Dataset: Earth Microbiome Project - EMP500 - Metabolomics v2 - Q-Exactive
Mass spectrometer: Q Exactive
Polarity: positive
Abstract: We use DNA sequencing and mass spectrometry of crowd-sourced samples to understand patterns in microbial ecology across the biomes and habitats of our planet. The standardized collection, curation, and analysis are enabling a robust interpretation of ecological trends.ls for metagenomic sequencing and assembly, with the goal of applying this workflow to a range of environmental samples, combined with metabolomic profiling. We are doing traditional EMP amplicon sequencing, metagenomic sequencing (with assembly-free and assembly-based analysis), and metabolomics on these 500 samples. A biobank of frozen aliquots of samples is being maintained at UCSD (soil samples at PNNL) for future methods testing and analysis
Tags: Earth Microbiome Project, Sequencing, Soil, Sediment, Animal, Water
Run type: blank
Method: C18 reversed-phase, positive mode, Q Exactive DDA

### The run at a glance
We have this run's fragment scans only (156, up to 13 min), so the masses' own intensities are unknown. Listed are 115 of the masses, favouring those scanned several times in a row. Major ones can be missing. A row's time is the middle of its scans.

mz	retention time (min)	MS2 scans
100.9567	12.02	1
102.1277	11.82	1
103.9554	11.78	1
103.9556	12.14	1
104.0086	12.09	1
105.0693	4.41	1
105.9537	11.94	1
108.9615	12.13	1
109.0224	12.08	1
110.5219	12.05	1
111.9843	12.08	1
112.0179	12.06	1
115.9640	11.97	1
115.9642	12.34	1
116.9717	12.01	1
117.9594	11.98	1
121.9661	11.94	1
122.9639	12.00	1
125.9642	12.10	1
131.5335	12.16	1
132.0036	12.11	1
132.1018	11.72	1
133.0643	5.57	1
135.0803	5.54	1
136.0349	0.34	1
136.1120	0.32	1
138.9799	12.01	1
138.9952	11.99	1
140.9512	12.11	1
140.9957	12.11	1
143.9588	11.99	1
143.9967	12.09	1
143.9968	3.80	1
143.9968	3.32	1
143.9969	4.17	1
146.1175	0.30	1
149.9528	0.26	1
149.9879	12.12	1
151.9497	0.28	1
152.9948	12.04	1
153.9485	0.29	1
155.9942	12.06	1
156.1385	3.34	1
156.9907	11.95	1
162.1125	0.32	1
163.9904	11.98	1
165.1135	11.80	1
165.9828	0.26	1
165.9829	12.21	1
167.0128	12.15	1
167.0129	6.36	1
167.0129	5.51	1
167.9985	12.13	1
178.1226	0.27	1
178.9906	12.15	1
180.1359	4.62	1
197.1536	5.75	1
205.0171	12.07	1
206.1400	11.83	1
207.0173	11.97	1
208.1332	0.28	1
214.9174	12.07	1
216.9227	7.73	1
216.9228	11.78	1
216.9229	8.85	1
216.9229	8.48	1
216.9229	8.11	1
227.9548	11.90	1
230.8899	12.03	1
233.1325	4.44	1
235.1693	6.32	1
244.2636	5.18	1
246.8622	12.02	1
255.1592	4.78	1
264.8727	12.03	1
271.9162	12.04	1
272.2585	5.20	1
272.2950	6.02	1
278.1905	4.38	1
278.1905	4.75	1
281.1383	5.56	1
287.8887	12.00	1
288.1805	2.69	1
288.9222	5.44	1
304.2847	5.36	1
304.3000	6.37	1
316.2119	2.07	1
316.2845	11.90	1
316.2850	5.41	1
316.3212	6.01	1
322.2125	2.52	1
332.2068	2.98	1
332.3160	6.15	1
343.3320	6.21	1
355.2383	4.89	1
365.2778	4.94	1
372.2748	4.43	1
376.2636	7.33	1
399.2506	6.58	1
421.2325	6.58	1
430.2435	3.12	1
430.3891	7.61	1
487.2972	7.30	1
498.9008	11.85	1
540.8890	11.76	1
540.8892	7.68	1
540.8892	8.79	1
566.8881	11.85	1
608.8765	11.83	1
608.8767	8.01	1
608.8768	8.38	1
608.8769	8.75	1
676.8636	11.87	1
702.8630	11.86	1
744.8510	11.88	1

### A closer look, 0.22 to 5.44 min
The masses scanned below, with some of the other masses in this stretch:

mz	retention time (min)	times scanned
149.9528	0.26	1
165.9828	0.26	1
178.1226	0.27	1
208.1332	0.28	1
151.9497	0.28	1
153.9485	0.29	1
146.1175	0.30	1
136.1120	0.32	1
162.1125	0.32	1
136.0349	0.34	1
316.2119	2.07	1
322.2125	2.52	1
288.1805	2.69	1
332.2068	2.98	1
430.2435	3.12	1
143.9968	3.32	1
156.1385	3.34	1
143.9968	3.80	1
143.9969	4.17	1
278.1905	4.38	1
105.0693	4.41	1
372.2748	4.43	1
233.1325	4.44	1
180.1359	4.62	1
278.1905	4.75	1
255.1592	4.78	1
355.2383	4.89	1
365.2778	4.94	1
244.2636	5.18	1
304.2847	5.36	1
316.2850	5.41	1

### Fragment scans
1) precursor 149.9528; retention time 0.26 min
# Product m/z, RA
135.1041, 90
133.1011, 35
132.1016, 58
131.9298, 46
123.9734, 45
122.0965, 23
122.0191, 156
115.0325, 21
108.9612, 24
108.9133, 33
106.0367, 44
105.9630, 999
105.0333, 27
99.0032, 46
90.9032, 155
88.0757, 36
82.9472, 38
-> Likely inorganic or metal-containing ion. A better scan would help confirm this.

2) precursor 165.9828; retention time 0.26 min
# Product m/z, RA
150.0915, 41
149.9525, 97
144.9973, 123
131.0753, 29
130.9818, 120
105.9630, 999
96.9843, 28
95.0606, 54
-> Likely inorganic or metal-containing ion.

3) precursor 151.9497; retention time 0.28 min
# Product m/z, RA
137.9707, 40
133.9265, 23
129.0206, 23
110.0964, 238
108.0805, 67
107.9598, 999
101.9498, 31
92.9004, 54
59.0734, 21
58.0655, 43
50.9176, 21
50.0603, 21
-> Likely inorganic or metal-containing ion.

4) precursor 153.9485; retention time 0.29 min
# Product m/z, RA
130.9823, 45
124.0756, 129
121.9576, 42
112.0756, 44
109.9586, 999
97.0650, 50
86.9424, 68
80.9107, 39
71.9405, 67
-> Likely inorganic or metal-containing ion.

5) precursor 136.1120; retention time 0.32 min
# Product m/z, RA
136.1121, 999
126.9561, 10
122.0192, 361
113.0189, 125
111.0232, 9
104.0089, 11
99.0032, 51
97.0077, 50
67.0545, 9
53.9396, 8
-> Best ion formula, uncertain: C9H14N+.

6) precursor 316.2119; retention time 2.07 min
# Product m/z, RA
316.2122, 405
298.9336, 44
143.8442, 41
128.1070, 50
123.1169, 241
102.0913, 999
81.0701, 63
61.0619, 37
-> Likely formula C16H29NO5 ([M+H]+, ion C16H30NO5+). Likely class: Fatty Acyls.
Peaks: 316.2122 precursor; 128.1070 C7H14NO+ (C9H16O4 lost); 123.1169 C9H15+ (C7H15NO5 lost); 102.0913 C5H12NO+; 81.0701 C6H9+
Structure candidates for C16H29NO5 [M+H]+, most likely first: COC(=O)CCC(=O)OCCN1C(C)(C)CC(O)CC1(C)C: 11%; CC1(C)CC(OC(=O)CCCC(=O)O)CC(C)(C)N1CCO (in silico): 3%; COC(=O)CCC(=O)OC1CC(C)(C)N(CCO)C(C)(C)C1 (in silico): 3%; not listed: 83%

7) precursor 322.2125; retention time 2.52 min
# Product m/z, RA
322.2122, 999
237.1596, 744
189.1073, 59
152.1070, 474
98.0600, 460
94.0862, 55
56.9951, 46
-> Likely formula C17H27N3O3 ([M+H]+, ion C17H28N3O3+).
Peaks: 322.2122 precursor; 237.1596 C13H21N2O2+ (C4H7NO lost); 152.1070 C9H14NO+ (C8H14N2O2 lost); 98.0600 C5H8NO+

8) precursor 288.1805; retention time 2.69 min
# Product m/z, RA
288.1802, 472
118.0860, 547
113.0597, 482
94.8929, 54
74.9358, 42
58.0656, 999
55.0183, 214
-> Best ion formula, uncertain: C14H26NO5+.
Peaks: 288.1802 precursor; 118.0860 C5H12NO2+ (C9H14O3 lost); 113.0597 C6H9O2+ (C8H17NO3 lost); 58.0656 C3H8N+; 55.0183 C3H3O+

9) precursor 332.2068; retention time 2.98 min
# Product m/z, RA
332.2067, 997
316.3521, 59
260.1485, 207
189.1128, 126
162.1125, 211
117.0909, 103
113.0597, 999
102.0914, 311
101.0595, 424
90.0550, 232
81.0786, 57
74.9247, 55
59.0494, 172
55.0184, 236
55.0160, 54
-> Formula candidates: C16H30NO6+ 0.90. Under C16H30NO6+: assigned product ions: 260.1485 C12H22NO5+, 189.1128 C9H17O4+, 162.1125 C7H16NO3+, 117.0909 C6H13O2+, 113.0597 C6H9O2+, 102.0914 C5H12NO+, 101.0595 C5H9O2+, 90.0550 C3H8NO2+, 59.0494 C3H7O+, 55.0184 C3H3O+. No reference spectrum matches.

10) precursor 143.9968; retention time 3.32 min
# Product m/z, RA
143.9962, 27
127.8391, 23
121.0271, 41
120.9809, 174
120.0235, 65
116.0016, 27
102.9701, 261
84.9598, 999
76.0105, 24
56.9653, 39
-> Probably not a sample metabolite as such: calcium adduct ion, CaC4H5N2Na+.

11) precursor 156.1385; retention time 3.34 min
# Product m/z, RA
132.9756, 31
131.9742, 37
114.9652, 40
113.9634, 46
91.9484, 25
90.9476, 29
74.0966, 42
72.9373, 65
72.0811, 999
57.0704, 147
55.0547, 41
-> Likely formula C9H17NO ([M+H]+, ion C9H18NO+).
Peaks: 74.0966 C4H12N+ (C5H6O lost); 72.0811 C4H10N+ (C5H8O lost); 57.0704 C4H9+ (C5H9NO lost); 55.0547 C4H7+ (C5H11NO lost)

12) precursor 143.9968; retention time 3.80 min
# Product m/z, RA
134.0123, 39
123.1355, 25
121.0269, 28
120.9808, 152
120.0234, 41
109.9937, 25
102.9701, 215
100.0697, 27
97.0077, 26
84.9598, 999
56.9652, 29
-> Probably not a sample metabolite as such: calcium adduct ion, CaC4H5N2Na+.

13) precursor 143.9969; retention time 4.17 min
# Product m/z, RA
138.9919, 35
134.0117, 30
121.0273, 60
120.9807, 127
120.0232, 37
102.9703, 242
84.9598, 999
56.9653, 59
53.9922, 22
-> Probably not a sample metabolite as such: calcium adduct ion, CaC4H5N2Na+.

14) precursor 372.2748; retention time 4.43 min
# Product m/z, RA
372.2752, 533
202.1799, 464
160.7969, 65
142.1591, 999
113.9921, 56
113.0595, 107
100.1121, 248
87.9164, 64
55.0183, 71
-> Best ion formula, uncertain: C20H38NO5+.
Peaks: 372.2752 precursor; 202.1799 C11H24NO2+ (C9H14O3 lost); 142.1591 C9H20N+; 113.0595 C6H9O2+; 100.1121 C6H14N+; 55.0183 C3H3O+

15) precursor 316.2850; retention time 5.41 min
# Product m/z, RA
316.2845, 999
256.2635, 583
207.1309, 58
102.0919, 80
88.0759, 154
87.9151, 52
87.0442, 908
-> [M+H]+ of C18H37NO3; a weak lead is 2-[dodecyl(2-hydroxyethyl)amino]ethyl acetate, CCCCCCCCCCCCN(CCO)CCOC(C)=O or something close to it.
Peaks: 316.2845 precursor; 256.2635 C16H34NO+ (C2H4O2 lost); 102.0919 C5H12NO+; 88.0759 C4H10NO+; 87.0442 C4H7O2+
Structure candidates for C18H37NO3 [M+H]+, most likely first: 2-[dodecyl(2-hydroxyethyl)amino]ethyl acetate, CCCCCCCCCCCCN(CCO)CCOC(C)=O: 35%; not listed: 65%

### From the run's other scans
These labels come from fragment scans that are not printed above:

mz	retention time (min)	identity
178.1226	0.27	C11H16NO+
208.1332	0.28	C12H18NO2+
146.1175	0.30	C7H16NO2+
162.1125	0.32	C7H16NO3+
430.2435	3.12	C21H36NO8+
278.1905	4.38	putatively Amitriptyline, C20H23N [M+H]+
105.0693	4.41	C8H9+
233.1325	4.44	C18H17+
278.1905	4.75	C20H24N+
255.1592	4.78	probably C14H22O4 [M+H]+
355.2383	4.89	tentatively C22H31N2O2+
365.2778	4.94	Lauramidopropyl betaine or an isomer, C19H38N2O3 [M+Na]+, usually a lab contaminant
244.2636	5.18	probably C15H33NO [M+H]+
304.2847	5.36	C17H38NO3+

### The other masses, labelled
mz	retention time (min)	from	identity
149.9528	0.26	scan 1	probably an inorganic or metal-containing ion
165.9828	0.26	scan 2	probably an inorganic or metal-containing ion
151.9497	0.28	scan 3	probably an inorganic or metal-containing ion
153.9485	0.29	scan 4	probably an inorganic or metal-containing ion
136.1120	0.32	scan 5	tentatively C9H14N+
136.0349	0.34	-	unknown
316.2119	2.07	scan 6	probably C16H29NO5 [M+H]+
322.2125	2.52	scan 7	probably C17H27N3O3 [M+H]+
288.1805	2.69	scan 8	tentatively C14H26NO5+
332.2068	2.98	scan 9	unknown
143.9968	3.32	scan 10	probably a calcium adduct ion
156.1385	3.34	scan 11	probably C9H17NO [M+H]+
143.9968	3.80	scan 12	probably a calcium adduct ion
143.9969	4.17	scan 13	probably a calcium adduct ion
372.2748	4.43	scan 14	tentatively C20H38NO5+
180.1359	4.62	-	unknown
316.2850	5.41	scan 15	tentatively 2-[dodecyl(2-hydroxyethyl)amino]ethyl acetate or an isomer, C18H37NO3 [M+H]+, usually a lab contaminant